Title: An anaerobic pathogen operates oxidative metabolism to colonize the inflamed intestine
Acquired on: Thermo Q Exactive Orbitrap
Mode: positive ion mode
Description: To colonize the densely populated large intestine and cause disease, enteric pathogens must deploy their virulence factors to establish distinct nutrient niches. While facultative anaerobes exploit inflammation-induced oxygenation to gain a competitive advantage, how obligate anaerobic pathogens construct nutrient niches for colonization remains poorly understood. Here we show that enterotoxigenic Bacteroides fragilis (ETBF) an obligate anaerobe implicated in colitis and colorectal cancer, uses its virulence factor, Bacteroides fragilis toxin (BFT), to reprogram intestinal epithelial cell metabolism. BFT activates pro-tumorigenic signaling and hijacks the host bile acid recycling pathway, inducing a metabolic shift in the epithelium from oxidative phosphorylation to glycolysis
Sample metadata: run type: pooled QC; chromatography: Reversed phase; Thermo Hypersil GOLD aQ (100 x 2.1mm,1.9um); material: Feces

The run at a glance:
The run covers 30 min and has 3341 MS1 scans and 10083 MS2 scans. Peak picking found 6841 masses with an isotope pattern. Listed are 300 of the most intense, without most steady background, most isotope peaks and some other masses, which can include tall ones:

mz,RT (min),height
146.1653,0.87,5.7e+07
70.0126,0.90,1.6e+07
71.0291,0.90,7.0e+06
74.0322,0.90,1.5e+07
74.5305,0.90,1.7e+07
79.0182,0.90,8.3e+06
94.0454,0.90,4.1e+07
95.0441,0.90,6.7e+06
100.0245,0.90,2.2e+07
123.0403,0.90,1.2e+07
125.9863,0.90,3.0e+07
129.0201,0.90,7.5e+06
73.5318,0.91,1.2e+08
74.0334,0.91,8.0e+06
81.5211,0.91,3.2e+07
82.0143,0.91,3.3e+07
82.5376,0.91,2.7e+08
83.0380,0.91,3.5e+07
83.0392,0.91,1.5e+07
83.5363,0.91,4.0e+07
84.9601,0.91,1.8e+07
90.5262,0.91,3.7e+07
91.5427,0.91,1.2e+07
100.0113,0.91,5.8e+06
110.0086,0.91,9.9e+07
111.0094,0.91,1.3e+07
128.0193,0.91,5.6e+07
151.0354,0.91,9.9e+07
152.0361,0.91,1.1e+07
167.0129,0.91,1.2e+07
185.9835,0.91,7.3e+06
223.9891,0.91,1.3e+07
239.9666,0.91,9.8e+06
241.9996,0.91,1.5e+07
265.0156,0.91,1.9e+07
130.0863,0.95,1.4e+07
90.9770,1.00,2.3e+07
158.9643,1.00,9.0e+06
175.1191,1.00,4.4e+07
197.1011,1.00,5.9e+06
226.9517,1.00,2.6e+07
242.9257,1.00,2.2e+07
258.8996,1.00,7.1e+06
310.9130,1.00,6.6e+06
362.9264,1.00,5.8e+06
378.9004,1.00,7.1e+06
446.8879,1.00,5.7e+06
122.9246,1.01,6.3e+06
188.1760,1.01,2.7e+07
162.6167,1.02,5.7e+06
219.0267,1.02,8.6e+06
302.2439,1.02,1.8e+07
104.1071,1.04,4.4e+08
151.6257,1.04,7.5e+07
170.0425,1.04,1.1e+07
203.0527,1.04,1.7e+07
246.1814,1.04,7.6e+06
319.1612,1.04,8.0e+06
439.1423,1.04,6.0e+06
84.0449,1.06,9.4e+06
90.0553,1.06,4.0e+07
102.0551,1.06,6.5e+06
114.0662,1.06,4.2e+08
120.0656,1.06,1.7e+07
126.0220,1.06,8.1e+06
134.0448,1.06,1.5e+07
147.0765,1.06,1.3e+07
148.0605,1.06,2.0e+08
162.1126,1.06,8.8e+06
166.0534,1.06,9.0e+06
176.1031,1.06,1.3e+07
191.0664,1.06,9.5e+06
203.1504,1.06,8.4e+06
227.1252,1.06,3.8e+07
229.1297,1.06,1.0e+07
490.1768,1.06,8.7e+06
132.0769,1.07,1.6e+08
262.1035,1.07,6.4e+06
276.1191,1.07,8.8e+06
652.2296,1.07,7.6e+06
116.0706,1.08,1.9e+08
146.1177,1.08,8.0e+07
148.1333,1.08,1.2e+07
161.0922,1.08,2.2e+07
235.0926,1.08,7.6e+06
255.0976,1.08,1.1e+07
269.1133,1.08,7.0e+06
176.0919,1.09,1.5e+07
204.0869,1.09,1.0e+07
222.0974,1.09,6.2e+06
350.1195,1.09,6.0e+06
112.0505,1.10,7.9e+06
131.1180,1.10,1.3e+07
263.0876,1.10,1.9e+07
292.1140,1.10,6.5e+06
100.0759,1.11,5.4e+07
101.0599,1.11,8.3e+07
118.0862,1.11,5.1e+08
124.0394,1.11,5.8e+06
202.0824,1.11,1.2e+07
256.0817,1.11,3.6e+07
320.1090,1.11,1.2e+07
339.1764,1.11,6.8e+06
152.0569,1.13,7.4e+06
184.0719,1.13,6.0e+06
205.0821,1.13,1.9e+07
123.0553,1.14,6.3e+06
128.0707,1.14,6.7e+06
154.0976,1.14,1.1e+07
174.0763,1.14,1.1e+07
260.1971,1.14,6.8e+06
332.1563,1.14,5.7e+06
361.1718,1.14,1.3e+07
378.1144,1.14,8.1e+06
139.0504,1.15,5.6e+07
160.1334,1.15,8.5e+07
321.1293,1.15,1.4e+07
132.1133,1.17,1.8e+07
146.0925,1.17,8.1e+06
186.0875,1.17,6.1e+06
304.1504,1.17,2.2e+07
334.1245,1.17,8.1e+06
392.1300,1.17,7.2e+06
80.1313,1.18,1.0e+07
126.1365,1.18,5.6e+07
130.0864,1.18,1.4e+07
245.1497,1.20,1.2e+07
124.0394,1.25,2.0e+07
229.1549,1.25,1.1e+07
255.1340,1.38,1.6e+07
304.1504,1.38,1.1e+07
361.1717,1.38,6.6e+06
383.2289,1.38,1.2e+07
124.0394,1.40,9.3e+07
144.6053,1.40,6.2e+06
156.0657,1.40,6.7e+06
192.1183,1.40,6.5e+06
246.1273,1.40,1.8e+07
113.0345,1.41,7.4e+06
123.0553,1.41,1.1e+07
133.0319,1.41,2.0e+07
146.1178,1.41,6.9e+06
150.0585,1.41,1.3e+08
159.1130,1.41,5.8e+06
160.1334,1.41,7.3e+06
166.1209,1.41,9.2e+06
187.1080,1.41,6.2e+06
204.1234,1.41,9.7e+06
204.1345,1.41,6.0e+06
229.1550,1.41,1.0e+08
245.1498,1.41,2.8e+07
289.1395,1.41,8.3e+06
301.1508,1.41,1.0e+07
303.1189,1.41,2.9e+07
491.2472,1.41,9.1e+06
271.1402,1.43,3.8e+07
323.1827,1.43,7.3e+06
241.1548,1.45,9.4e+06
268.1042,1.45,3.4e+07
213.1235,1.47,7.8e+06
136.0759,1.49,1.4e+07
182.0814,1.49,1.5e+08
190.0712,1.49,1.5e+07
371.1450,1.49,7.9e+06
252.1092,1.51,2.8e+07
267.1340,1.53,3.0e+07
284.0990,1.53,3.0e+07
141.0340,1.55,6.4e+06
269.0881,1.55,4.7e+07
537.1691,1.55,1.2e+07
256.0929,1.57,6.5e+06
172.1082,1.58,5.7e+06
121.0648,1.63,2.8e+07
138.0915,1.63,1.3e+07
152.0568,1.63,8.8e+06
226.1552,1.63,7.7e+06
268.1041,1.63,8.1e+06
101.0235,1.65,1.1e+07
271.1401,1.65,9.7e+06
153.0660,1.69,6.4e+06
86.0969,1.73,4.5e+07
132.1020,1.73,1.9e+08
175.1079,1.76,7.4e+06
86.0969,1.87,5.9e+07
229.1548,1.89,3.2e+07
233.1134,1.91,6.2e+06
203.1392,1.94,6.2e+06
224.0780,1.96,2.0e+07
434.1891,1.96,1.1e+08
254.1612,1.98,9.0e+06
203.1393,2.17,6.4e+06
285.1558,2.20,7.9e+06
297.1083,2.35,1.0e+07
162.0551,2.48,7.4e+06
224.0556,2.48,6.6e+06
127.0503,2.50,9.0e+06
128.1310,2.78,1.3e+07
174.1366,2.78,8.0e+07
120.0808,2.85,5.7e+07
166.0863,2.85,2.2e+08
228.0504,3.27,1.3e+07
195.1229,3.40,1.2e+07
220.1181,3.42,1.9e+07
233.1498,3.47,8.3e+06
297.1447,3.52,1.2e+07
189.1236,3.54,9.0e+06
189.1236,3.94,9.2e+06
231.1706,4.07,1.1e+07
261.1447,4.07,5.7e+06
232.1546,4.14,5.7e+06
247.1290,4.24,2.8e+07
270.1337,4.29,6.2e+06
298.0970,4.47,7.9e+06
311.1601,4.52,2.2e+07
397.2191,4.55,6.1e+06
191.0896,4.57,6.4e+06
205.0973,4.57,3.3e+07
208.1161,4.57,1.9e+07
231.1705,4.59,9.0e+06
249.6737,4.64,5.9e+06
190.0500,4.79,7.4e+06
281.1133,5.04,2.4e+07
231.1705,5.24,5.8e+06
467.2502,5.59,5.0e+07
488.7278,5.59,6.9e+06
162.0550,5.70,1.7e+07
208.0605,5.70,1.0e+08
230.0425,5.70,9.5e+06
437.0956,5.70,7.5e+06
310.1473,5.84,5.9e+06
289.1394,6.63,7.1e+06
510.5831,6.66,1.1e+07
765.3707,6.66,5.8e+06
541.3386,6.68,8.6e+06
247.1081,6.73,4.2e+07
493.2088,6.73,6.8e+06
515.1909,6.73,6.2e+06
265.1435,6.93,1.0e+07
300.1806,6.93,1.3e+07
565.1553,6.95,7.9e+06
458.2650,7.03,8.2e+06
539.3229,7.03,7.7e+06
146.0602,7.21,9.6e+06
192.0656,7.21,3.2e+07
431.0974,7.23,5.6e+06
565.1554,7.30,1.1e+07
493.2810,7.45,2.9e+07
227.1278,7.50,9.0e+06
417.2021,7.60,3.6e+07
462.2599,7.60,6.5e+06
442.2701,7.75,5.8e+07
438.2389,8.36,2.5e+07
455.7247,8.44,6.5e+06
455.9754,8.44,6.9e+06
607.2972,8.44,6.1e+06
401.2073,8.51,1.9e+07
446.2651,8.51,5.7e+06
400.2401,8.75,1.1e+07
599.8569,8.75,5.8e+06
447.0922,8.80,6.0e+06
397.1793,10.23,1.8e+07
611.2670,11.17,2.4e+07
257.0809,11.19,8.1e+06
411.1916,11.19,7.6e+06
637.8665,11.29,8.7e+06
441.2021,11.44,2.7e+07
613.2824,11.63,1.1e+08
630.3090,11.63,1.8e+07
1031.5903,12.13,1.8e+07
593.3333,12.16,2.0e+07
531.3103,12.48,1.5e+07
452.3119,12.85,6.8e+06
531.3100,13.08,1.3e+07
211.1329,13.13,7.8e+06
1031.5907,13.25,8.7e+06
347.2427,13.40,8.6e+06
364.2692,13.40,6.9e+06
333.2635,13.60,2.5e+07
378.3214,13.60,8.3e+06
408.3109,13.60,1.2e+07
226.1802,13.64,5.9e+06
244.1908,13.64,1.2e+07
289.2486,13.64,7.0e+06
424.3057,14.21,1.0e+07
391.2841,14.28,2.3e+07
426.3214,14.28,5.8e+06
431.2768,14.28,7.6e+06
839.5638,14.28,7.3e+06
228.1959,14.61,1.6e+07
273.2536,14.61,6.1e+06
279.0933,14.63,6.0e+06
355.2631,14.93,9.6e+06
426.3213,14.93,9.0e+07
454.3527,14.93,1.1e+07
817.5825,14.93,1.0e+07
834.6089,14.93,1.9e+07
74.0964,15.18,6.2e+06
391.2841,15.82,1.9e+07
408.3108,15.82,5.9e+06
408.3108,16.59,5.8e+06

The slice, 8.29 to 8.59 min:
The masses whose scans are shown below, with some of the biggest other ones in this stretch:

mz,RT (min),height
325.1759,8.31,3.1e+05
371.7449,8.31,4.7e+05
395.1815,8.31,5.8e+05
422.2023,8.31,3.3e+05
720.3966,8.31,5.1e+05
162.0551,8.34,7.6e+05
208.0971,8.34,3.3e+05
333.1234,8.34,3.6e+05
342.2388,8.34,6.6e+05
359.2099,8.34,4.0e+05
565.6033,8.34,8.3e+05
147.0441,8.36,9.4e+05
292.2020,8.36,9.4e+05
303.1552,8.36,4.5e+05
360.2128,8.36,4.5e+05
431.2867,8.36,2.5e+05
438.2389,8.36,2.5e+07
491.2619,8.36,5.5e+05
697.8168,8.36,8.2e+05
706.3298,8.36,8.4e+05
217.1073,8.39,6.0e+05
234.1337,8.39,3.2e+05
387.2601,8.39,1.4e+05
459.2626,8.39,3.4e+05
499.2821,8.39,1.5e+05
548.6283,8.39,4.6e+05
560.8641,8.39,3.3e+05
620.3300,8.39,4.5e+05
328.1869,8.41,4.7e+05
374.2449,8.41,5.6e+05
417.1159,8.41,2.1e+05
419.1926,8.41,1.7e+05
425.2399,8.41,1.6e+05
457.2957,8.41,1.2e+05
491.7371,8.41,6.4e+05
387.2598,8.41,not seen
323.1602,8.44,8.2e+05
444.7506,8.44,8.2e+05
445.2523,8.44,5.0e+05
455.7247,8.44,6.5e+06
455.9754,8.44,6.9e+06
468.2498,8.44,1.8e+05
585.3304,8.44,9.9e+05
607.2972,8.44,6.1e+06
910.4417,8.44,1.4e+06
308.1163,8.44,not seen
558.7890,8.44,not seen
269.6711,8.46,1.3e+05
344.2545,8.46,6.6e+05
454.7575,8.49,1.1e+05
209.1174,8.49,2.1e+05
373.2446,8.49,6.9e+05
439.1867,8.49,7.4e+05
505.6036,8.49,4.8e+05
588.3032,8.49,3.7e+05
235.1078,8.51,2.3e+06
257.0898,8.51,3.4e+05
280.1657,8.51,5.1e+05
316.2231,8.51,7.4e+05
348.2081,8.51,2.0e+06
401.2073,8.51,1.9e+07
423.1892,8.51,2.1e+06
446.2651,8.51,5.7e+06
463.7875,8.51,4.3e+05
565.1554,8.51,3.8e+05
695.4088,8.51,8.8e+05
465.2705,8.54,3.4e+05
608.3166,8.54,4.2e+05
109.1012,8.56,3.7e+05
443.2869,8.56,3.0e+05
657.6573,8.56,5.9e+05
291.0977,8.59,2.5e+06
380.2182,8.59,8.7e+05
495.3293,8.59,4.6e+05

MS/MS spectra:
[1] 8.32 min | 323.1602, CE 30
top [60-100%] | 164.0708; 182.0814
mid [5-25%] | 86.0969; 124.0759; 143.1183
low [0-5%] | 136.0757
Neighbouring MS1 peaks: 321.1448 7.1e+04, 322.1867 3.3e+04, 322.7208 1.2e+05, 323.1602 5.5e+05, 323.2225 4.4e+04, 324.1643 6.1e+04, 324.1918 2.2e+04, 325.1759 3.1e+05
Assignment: Ion formula probably C16H23N2O5+.
Assigned peaks: m/z 182.0814 C9H12NO3+; m/z 164.0708 C9H10NO2+; m/z 143.1183 C7H15N2O+; m/z 136.0757 C8H10NO+; m/z 124.0759 C7H10NO+; m/z 86.0969 C5H12N+

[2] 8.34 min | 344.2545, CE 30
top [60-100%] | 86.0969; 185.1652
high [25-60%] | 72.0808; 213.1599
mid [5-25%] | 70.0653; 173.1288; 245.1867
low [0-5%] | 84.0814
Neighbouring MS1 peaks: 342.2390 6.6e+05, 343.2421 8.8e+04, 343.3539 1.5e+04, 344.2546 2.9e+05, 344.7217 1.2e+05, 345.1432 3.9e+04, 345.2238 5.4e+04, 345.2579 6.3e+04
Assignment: C17H34N3O4+; most likely C17H33N3O4 as [M+H]+. No structure assigned. Class: Polypeptides.
Possible structures for C17H33N3O4 [M+H]+ (probability): Val-Ile-Ile, CCC(C)C(NC(=O)C(NC(=O)C(N)C(C)C)C(C)CC)C(=O)O (0.06); Val-Ile-Leu, CCC(C)C(NC(=O)C(N)C(C)C)C(=O)NC(CC(C)C)C(=O)O (0.04); Val-Leu-Ile, CCC(C)C(NC(=O)C(CC(C)C)NC(=O)C(N)C(C)C)C(=O)O (0.03); something else (0.87)
Assigned peaks: m/z 245.1867 C12H25N2O3+ (C5H9NO lost); m/z 213.1599 C11H21N2O2+; m/z 185.1652 C10H21N2O+; m/z 173.1288 C8H17N2O2+; m/z 86.0969 C5H12N+; m/z 84.0814 C5H10N+; m/z 72.0808 C4H10N+; m/z 70.0653 C4H8N+

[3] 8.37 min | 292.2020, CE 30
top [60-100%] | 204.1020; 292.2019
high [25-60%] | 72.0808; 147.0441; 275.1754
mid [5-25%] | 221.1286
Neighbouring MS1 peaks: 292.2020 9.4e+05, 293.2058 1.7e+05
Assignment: The ion is C16H26N3O2+.
Assigned peaks: m/z 292.2019 C16H26N3O2+ precursor; m/z 275.1754 C16H23N2O2+ (NH3 lost); m/z 221.1286 C12H17N2O2+ (C4H9N lost); m/z 204.1020 C12H14NO2+ (C4H12N2 lost); m/z 147.0441 C9H7O2+; m/z 72.0808 C4H10N+

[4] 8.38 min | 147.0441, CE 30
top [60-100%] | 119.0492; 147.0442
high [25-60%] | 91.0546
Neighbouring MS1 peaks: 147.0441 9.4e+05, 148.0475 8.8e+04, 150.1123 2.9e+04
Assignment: The ion is C9H7O2+. May be an in-source fragment.
Assigned peaks: m/z 147.0442 C9H7O2+ precursor; m/z 119.0492 C8H7O+ (CO lost); m/z 91.0546 C7H7+ (C2O2 lost)

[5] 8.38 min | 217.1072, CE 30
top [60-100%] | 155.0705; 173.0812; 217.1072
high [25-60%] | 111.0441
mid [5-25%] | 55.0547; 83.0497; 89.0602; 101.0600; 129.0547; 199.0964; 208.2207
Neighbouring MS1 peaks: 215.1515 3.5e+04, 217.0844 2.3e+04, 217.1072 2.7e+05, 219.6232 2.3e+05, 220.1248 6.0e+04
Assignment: The ion is C10H17O5+.
Assigned peaks: m/z 217.1072 C10H17O5+ precursor; m/z 199.0964 C10H15O4+ (H2O lost); m/z 173.0812 C8H13O4+ (C2H4O lost); m/z 155.0705 C8H11O3+ (C2H6O2 lost); m/z 129.0547 C6H9O3+ (C4H8O2 lost); m/z 111.0441 C6H7O2+; m/z 101.0600 C5H9O2+; m/z 89.0602 C4H9O2+; m/z 83.0497 C5H7O+; m/z 55.0547 C4H7+

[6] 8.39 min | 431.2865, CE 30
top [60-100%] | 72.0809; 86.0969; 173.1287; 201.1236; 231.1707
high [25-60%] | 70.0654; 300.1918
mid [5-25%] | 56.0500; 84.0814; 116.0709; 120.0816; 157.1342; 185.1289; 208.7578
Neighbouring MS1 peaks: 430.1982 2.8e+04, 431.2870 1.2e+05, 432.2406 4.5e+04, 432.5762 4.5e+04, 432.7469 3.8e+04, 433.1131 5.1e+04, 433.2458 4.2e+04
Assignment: C20H39N4O6+; most likely C20H38N4O6 as [M+H]+. No structure assigned.
Assigned peaks: m/z 300.1918 C14H26N3O4+; m/z 231.1707 C11H23N2O3+; m/z 201.1236 C9H17N2O3+; m/z 185.1289 C9H17N2O2+; m/z 173.1287 C8H17N2O2+; m/z 157.1342 C8H17N2O+; m/z 120.0816 C8H10N+; m/z 116.0709 C5H10NO2+; m/z 86.0969 C5H12N+; m/z 84.0814 C5H10N+; m/z 72.0809 C4H10N+; m/z 70.0654 C4H8N+; m/z 56.0500 C3H6N+

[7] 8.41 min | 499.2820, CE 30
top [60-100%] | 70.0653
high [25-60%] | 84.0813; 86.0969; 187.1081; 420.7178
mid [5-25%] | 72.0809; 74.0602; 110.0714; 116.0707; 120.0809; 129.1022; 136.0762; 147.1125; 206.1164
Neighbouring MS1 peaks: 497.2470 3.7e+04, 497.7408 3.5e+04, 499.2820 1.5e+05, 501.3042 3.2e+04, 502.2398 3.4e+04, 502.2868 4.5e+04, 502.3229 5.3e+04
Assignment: Fragments with one fitting formula: 147.1125 C6H15N2O2+, 136.0762 C8H10NO+, 129.1022 C6H13N2O+, 120.0809 C8H10N+, 116.0707 C5H10NO2+, 110.0714 C5H8N3+, 86.0969 C5H12N+, 84.0813 C5H10N+, 74.0602 C3H8NO+, 72.0809 C4H10N+, 70.0653 C4H8N+. No confident formula. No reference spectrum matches.

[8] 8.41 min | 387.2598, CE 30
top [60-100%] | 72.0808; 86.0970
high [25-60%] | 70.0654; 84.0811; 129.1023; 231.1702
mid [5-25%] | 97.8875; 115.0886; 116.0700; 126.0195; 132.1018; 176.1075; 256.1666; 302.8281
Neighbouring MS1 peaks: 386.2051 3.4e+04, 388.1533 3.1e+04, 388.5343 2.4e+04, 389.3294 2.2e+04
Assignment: C18H35N4O5+; most likely C18H34N4O5 as [M+H]+. No structure assigned. Class: Polypeptides.
Possible structures for C18H34N4O5 [M+H]+ (probability): CCC(C)C(NC(=O)C(NC(=O)C(NC(=O)CN)C(C)C)C(C)C)C(=O)O (in silico) (0.08); CC(C)CC(NC(=O)C(NC(=O)C(NC(=O)CN)C(C)C)C(C)C)C(=O)O (in silico) (0.03); something else (0.89)
Assigned peaks: m/z 256.1666 C12H22N3O3+; m/z 231.1702 C11H23N2O3+; m/z 176.1075 C11H14NO+; m/z 132.1018 C6H14NO2+; m/z 129.1023 C6H13N2O+; m/z 126.0195 C5H4NO3+; m/z 116.0700 C5H10NO2+; m/z 86.0970 C5H12N+; m/z 84.0811 C5H10N+; m/z 72.0808 C4H10N+; m/z 70.0654 C4H8N+

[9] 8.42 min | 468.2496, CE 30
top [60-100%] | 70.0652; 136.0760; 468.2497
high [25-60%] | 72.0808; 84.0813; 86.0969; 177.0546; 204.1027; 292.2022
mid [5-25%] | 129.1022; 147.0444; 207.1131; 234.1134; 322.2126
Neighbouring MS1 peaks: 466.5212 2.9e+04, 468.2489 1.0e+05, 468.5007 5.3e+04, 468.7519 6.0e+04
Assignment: C26H34N3O5+; most likely C26H33N3O5 as [M+H]+. No structure assigned. The spectrum may be mixed.
Possible structures for C26H33N3O5 [M+H]+ (probability): COc1cc(C=CC(=O)N(CCCCN)CCCNC(=O)C=Cc2ccc(O)cc2)ccc1O (0.07); COc1cc(C=CC(=O)N(CCCN)CCCCNC(=O)C=Cc2ccc(O)cc2)ccc1O (0.03); something else (0.90)
Assigned peaks: m/z 468.2497 C26H34N3O5+ precursor; m/z 322.2126 C17H28N3O3+; m/z 292.2022 C16H26N3O2+; m/z 234.1134 C13H16NO3+; m/z 207.1131 C11H15N2O2+; m/z 204.1027 C12H14NO2+; m/z 177.0546 C10H9O3+; m/z 147.0444 C9H7O2+; m/z 136.0760 C8H10NO+; m/z 129.1022 C6H13N2O+; m/z 86.0969 C5H12N+; m/z 84.0813 C5H10N+; m/z 72.0808 C4H10N+; m/z 70.0652 C4H8N+

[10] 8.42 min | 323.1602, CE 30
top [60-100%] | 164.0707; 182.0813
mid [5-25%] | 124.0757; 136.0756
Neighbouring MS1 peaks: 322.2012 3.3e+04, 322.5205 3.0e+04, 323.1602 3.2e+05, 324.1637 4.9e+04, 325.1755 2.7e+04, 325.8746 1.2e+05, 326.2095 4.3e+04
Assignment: Ion formula probably C16H23N2O5+.
Assigned peaks: m/z 182.0813 C9H12NO3+; m/z 164.0707 C9H10NO2+; m/z 136.0756 C8H10NO+; m/z 124.0757 C7H10NO+

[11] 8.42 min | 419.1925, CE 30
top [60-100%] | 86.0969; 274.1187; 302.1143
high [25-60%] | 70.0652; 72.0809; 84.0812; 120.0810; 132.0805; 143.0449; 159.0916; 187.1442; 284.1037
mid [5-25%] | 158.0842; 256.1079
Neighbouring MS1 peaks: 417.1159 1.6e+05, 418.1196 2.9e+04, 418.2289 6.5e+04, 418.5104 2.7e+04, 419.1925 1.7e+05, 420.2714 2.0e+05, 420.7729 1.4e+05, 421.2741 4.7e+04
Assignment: Tentatively CC(C)C(NC(=O)C(Cc1c[nH]c2ccccc12)NC(=O)C(N)CC(=O)O)C(=O)O or a related isomer (C20H26N4O6, [M+H]+). Class: Polypeptides.
Assigned peaks: m/z 302.1143 C15H16N3O4+; m/z 284.1037 C15H14N3O3+; m/z 274.1187 C14H16N3O3+; m/z 256.1079 C14H14N3O2+; m/z 187.1442 C9H19N2O2+; m/z 159.0916 C10H11N2+; m/z 158.0842 C10H10N2+•; m/z 143.0449 C5H7N2O3+; m/z 132.0805 C9H10N+; m/z 120.0810 C8H10N+; m/z 86.0969 C5H12N+; m/z 84.0812 C5H10N+; m/z 72.0809 C4H10N+; m/z 70.0652 C4H8N+

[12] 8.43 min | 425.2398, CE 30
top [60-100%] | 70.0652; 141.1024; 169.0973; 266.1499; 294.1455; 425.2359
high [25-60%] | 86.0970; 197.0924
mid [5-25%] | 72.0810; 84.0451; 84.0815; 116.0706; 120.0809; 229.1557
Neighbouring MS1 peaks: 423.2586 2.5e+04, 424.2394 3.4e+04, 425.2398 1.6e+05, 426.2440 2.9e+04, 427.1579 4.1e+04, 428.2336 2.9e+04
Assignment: Tentative formulas, best first: C20H33N4O6+ 0.61. The first would be C20H32N4O6 as [M+H]+. Assuming C20H33N4O6+: fragment formulas: 294.1455 C14H20N3O4+, 266.1499 C13H20N3O3+, 229.1557 C11H21N2O3+, 197.0924 C9H13N2O3+, 169.0973 C8H13N2O2+, 141.1024 C7H13N2O+, 120.0809 C8H10N+, 116.0706 C5H10NO2+, 86.0970 C5H12N+, 84.0815 C5H10N+, 84.0451 C4H6NO+, 72.0810 C4H10N+, 70.0652 C4H8N+. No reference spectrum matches.

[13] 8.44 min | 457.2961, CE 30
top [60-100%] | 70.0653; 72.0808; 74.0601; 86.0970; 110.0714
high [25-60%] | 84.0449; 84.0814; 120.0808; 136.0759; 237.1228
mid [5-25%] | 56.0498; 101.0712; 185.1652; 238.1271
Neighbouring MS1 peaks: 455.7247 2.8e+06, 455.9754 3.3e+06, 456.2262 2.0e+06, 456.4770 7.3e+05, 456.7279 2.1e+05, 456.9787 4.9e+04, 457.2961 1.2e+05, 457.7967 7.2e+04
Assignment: Fragments with one fitting formula: 136.0759 C8H10NO+, 120.0808 C8H10N+, 110.0714 C5H8N3+, 101.0712 C4H9N2O+, 86.0970 C5H12N+, 84.0814 C5H10N+, 84.0449 C4H6NO+, 74.0601 C3H8NO+, 72.0808 C4H10N+, 70.0653 C4H8N+, 56.0498 C3H6N+. No confident formula. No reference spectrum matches. The spectrum may be mixed.

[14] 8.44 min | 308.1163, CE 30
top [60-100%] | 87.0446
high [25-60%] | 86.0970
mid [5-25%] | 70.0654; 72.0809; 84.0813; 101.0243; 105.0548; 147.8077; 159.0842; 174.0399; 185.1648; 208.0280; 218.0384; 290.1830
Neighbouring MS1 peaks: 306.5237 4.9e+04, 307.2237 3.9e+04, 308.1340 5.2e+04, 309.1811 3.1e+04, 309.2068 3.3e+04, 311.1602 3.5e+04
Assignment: Tentative formulas, best first: C12H22NO6S+ 0.69. The first would be C12H21NO6S as [M+H]+. Assuming C12H22NO6S+: fragment formulas: 208.0280 C6H10NO5S+, 174.0399 C6H8NO5+, 159.0842 C8H15OS+, 105.0548 C4H9O3+, 101.0243 C4H5O3+, 87.0446 C4H7O2+, 86.0970 C5H12N+, 84.0813 C5H10N+, 72.0809 C4H10N+, 70.0654 C4H8N+. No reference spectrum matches.

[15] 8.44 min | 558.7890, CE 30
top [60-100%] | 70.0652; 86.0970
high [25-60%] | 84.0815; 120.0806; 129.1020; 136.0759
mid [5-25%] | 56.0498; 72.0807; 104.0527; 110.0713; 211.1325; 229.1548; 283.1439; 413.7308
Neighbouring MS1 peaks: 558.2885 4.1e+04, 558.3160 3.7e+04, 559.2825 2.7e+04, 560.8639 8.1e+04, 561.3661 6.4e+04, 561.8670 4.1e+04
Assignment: Fragments with one fitting formula: 136.0759 C8H10NO+, 129.1020 C6H13N2O+, 120.0806 C8H10N+, 110.0713 C5H8N3+, 86.0970 C5H12N+, 72.0807 C4H10N+, 70.0652 C4H8N+, 56.0498 C3H6N+. No confident formula. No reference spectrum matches.

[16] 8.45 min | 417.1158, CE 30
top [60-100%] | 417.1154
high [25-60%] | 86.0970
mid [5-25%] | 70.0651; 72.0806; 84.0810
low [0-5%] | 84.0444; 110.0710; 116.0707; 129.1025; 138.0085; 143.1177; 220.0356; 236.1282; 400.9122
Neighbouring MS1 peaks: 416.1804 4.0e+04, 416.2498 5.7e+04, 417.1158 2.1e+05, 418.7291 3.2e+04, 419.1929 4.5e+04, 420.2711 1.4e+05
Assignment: Fragments with one fitting formula: 143.1177 C7H15N2O+, 129.1025 C6H13N2O+, 116.0707 C5H10NO2+, 110.0710 C5H8N3+, 86.0970 C5H12N+, 84.0810 C5H10N+, 84.0444 C4H6NO+, 72.0806 C4H10N+, 70.0651 C4H8N+. Tentative formulas, best first: C17H17N6O7+ 0.22. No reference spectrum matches.

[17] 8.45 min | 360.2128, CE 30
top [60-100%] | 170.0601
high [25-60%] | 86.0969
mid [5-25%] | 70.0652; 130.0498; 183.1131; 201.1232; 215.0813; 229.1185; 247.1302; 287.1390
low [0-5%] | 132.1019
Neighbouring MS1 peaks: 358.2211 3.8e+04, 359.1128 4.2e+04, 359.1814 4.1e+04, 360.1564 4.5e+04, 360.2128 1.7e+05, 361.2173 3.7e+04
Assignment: Tentatively Leu-Asp-Ile, CCC(C)C(NC(=O)C(CC(=O)O)NC(=O)C(N)CC(C)C)C(=O)O or a related isomer (C16H29N3O6, [M+H]+).
Assigned peaks: m/z 229.1185 C10H17N2O4+; m/z 201.1232 C9H17N2O3+; m/z 183.1131 C9H15N2O2+; m/z 170.0601 C11H8NO+; m/z 132.1019 C6H14NO2+; m/z 130.0498 C5H8NO3+; m/z 86.0969 C5H12N+; m/z 70.0652 C4H8N+

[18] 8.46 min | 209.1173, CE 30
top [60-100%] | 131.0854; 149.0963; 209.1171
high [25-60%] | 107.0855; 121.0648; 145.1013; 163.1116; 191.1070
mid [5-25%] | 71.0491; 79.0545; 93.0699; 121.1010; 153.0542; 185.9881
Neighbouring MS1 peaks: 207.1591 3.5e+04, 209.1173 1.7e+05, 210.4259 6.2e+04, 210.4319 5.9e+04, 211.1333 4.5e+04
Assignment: The ion is C12H17O3+.
Assigned peaks: m/z 209.1171 C12H17O3+ precursor; m/z 191.1070 C12H15O2+ (H2O lost); m/z 163.1116 C11H15O+ (CH2O2 lost); m/z 153.0542 C8H9O3+ (C4H8 lost); m/z 149.0963 C10H13O+ (C2H4O2 lost); m/z 145.1013 C11H13+ (CH2O2 + H2O lost); m/z 131.0854 C10H11+ (C2H6O3 lost); m/z 121.1010 C9H13+ (C3H4O3 lost); m/z 121.0648 C8H9O+ (C4H8O2 lost); m/z 107.0855 C8H11+; m/z 93.0699 C7H9+; m/z 79.0545 C6H7+; m/z 71.0491 C4H7O+

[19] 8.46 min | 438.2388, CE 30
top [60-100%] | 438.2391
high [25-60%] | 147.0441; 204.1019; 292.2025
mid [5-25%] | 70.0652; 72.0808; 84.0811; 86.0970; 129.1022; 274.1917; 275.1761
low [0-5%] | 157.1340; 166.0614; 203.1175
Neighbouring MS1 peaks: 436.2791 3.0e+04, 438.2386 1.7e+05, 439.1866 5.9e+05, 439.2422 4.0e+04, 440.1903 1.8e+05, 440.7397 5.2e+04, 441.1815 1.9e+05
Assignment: [M+H]+ of C25H31N3O4; best candidate, uncertain: Dicoumaroyl Spermidine, O=C(C=Cc1ccc(O)cc1)NCCCCNCCCNC(=O)C=Cc1ccc(O)cc1.
Possible structures for C25H31N3O4 [M+H]+ (probability): Dicoumaroyl Spermidine, O=C(C=Cc1ccc(O)cc1)NCCCCNCCCNC(=O)C=Cc1ccc(O)cc1 (0.51); O=C1CC(c2ccc(O)cc2)NCCCN(C(=O)C=Cc2ccc(O)cc2)CCCCN1 (0.09); O=C1CC(c2ccc(O)cc2)NCCCCN(C(=O)C=Cc2ccc(O)cc2)CCCN1 (in silico) (0.03); something else (0.37)
Assigned peaks: m/z 438.2391 C25H32N3O4+ precursor; m/z 292.2025 C16H26N3O2+; m/z 275.1761 C16H23N2O2+; m/z 274.1917 C16H24N3O+; m/z 204.1019 C12H14NO2+; m/z 203.1175 C12H15N2O+; m/z 166.0614 C7H8N3O2+; m/z 157.1340 C8H17N2O+; m/z 147.0441 C9H7O2+; m/z 129.1022 C6H13N2O+; m/z 86.0970 C5H12N+; m/z 84.0811 C5H10N+; m/z 72.0808 C4H10N+; m/z 70.0652 C4H8N+

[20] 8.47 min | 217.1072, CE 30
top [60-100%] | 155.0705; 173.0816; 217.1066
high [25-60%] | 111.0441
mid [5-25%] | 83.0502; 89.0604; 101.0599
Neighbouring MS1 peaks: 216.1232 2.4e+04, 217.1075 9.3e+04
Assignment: [M+H]+ of C10H16O5; best candidate, uncertain: Lactone G (AA-DEG), O=C1CCCCC(=O)OCCOCCO1.
Possible structures for C10H16O5 [M+H]+ (probability): Lactone G (AA-DEG), O=C1CCCCC(=O)OCCOCCO1 (0.61); something else (0.39)
Assigned peaks: m/z 217.1066 C10H17O5+ precursor; m/z 173.0816 C8H13O4+ (C2H4O lost); m/z 155.0705 C8H11O3+ (C2H6O2 lost); m/z 111.0441 C6H7O2+; m/z 101.0599 C5H9O2+; m/z 89.0604 C4H9O2+; m/z 83.0502 C5H7O+

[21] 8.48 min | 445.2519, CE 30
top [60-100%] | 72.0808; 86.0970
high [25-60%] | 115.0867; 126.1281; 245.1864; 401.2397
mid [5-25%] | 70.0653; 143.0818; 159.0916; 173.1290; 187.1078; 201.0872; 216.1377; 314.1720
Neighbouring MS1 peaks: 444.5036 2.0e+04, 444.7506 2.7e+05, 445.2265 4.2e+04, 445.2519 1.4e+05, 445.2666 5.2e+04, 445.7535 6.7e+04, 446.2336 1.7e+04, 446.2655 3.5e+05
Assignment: Fragments with one fitting formula: 173.1290 C8H17N2O2+, 159.0916 C10H11N2+, 143.0818 C6H11N2O2+, 126.1281 C8H16N+, 115.0867 C5H11N2O+, 86.0970 C5H12N+, 72.0808 C4H10N+, 70.0653 C4H8N+. No confident formula. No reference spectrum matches. The spectrum may be mixed.

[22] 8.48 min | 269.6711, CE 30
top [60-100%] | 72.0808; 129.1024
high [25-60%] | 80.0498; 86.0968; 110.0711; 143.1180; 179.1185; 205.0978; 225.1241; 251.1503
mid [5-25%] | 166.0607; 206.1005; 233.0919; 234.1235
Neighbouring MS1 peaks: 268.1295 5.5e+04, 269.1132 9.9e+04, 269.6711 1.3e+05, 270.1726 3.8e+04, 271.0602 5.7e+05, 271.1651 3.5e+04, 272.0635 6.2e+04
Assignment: No confident formula. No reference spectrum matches. The spectrum may be mixed.

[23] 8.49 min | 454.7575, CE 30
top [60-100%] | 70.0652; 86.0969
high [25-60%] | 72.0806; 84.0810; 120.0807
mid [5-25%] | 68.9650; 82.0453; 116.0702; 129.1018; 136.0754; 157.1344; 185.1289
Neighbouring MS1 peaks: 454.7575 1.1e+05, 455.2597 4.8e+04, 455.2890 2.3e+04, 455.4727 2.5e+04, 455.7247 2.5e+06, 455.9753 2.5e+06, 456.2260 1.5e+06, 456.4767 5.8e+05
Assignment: Fragments with one fitting formula: 136.0754 C8H10NO+, 120.0807 C8H10N+, 116.0702 C5H10NO2+, 86.0969 C5H12N+, 84.0810 C5H10N+, 72.0806 C4H10N+, 70.0652 C4H8N+. No confident formula. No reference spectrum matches.

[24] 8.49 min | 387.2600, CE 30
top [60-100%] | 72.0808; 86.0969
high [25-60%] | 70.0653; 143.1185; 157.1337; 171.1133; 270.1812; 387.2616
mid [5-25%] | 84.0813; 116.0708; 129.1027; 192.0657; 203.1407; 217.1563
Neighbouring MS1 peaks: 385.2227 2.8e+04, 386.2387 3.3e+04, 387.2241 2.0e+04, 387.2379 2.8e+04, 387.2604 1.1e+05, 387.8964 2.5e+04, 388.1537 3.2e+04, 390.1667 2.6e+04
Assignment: C18H35N4O5+; most likely C18H34N4O5 as [M+H]+. No structure assigned. Class: Polypeptides.
Assigned peaks: m/z 387.2616 C18H35N4O5+ precursor; m/z 270.1812 C13H24N3O3+; m/z 192.0657 C10H10NO3+; m/z 171.1133 C8H15N2O2+; m/z 157.1337 C8H17N2O+; m/z 143.1185 C7H15N2O+; m/z 129.1027 C6H13N2O+; m/z 116.0708 C5H10NO2+; m/z 86.0969 C5H12N+; m/z 84.0813 C5H10N+; m/z 72.0808 C4H10N+; m/z 70.0653 C4H8N+

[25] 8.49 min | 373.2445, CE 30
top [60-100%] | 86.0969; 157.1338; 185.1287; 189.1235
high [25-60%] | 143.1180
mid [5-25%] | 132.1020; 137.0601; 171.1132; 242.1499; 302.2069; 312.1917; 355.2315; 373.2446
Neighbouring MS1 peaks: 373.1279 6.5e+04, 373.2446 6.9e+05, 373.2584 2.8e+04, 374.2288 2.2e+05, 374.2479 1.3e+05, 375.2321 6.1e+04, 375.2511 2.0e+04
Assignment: C17H33N4O5+; most likely C17H32N4O5 as [M+H]+. No structure assigned. Class: Polypeptides.
Assigned peaks: m/z 373.2446 C17H33N4O5+ precursor; m/z 312.1917 C15H26N3O4+ (C2H7NO lost); m/z 302.2069 C14H28N3O4+ (C3H5NO lost); m/z 242.1499 C11H20N3O3+; m/z 189.1235 C8H17N2O3+; m/z 185.1287 C9H17N2O2+; m/z 171.1132 C8H15N2O2+; m/z 157.1338 C8H17N2O+; m/z 143.1180 C7H15N2O+; m/z 137.0601 C8H9O2+; m/z 132.1020 C6H14NO2+; m/z 86.0969 C5H12N+

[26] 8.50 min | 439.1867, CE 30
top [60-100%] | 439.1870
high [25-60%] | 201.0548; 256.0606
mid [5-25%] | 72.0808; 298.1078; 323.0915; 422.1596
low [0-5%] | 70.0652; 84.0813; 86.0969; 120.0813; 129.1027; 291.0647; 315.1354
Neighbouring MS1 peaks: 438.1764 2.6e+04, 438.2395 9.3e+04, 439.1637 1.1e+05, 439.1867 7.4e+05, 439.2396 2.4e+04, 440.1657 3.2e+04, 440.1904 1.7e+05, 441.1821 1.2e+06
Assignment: C24H27N2O6+; most likely C24H26N2O6 as [M+H]+. No structure assigned.
Assigned peaks: m/z 439.1870 C24H27N2O6+ precursor; m/z 422.1596 C24H24NO6+ (NH3 lost); m/z 323.0915 C19H15O5+; m/z 298.1078 C17H16NO4+; m/z 291.0647 C18H11O4+; m/z 256.0606 C14H10NO4+; m/z 201.0548 C12H9O3+; m/z 129.1027 C6H13N2O+; m/z 120.0813 C8H10N+; m/z 86.0969 C5H12N+; m/z 84.0813 C5H10N+; m/z 72.0808 C4H10N+; m/z 70.0652 C4H8N+

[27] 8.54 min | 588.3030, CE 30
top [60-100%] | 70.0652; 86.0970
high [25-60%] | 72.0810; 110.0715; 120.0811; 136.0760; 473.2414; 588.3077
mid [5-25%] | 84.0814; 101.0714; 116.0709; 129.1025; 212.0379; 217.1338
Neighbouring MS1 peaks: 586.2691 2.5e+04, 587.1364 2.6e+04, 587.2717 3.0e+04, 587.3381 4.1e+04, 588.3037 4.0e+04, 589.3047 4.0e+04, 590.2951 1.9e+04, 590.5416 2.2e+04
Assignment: Fragments with one fitting formula: 136.0760 C8H10NO+, 129.1025 C6H13N2O+, 120.0811 C8H10N+, 116.0709 C5H10NO2+, 110.0715 C5H8N3+, 101.0714 C4H9N2O+, 86.0970 C5H12N+, 84.0814 C5H10N+, 72.0810 C4H10N+, 70.0652 C4H8N+. No confident formula. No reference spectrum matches.

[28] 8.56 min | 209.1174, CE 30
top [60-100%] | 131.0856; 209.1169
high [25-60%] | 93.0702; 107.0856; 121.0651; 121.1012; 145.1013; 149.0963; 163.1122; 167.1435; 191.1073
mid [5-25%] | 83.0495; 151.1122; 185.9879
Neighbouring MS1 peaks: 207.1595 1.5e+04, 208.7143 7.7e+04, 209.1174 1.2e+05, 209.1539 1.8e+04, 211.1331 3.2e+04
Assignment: The ion is C12H17O3+.
Assigned peaks: m/z 209.1169 C12H17O3+ precursor; m/z 191.1073 C12H15O2+ (H2O lost); m/z 163.1122 C11H15O+ (CH2O2 lost); m/z 151.1122 C10H15O+ (C2H2O2 lost); m/z 149.0963 C10H13O+ (C2H4O2 lost); m/z 145.1013 C11H13+ (CH2O2 + H2O lost); m/z 131.0856 C10H11+ (C2H6O3 lost); m/z 121.1012 C9H13+ (C3H4O3 lost); m/z 121.0651 C8H9O+ (C4H8O2 lost); m/z 107.0856 C8H11+; m/z 93.0702 C7H9+; m/z 83.0495 C5H7O+

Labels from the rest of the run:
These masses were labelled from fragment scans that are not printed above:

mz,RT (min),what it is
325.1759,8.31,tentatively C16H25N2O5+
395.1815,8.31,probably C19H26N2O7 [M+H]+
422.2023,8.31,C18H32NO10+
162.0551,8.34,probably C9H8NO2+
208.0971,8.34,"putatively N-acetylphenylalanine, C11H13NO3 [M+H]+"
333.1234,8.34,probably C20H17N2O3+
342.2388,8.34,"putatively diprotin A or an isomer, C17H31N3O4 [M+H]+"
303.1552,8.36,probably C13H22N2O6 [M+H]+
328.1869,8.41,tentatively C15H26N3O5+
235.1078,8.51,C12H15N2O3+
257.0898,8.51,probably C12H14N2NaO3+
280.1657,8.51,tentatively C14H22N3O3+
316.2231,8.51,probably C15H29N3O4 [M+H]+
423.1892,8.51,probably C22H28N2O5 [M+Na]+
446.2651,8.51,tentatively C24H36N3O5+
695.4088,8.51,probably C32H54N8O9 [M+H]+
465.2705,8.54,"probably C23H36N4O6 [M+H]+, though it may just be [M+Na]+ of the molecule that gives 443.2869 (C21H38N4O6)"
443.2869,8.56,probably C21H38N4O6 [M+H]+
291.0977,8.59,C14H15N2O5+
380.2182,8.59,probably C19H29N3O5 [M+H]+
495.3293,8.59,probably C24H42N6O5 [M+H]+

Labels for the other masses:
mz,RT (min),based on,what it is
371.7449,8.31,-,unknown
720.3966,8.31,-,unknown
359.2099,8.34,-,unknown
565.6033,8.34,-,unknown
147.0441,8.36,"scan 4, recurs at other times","C9H7O2+ (perhaps background, or a peak's tail)"
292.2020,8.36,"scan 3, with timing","C16H26N3O2+, probably an in-source fragment of the molecule that gives 438.2389 (tentatively Dicoumaroyl Spermidine)"
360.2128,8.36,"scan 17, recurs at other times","tentatively Leu-Asp-Ile or an isomer, C16H29N3O6 [M+H]+ (perhaps background, or a peak's tail)"
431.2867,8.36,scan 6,probably C20H38N4O6 [M+H]+
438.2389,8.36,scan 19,"tentatively Dicoumaroyl Spermidine, C25H31N3O4 [M+H]+"
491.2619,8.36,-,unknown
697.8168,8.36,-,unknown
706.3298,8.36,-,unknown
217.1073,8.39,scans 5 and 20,"tentatively Lactone G (AA-DEG), C10H16O5 [M+H]+, usually a lab contaminant"
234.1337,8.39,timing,"probably [M+NH4]+ of the molecule that gives 217.1073 (tentatively Lactone G (AA-DEG)), usually a lab contaminant"
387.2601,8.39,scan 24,probably C18H34N4O5 [M+H]+
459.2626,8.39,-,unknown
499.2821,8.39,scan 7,unknown
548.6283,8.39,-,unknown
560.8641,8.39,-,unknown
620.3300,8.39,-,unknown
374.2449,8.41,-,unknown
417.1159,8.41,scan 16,unknown
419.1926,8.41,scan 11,"tentatively CC(C)C(NC(=O)C(Cc1c[nH]c2ccccc12)NC(=O)C(N)CC(=O)O)C(=O)O or an isomer, C20H26N4O6 [M+H]+"
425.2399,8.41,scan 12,unknown
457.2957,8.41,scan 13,unknown
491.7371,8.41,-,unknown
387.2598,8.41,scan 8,"probably C18H34N4O5 [M+H]+ (not in the survey scan, so doubtful)"
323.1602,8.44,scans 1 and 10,tentatively C16H23N2O5+
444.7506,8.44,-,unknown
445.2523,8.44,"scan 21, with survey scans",probably an isotope peak of 444.7506
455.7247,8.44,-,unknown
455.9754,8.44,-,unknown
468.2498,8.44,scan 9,probably C26H33N3O5 [M+H]+ (the spectrum may be mixed)
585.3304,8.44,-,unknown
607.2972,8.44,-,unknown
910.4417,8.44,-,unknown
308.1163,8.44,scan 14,unknown
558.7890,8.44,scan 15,unknown
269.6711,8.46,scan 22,unknown
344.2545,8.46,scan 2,probably C17H33N3O4 [M+H]+
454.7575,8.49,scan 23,unknown
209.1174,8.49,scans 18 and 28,C12H17O3+
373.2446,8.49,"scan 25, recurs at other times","probably C17H32N4O5 [M+H]+ (perhaps background, or a peak's tail)"
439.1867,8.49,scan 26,probably C24H26N2O6 [M+H]+
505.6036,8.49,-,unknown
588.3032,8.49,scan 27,unknown
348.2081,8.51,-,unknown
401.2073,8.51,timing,probably [M+H]+ of the molecule that gives 423.1892 (C22H28N2O5)
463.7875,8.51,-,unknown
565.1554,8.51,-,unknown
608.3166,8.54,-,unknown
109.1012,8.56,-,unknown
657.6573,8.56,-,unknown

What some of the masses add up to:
- At 8.36 min, 2 masses probably come from one molecule, tentatively Dicoumaroyl Spermidine (C25H31N3O4): 438.2389 [M+H]+ and 292.2020 fragment.
- At 8.39 min, 2 masses probably come from one molecule, tentatively Lactone G (AA-DEG) (C10H16O5), usually a lab contaminant: 217.1073 [M+H]+ and 234.1337 [M+NH4]+.
- At 8.51 min, 2 masses probably come from one molecule, C22H28N2O5: 423.1892 [M+Na]+ and 401.2073 [M+H]+.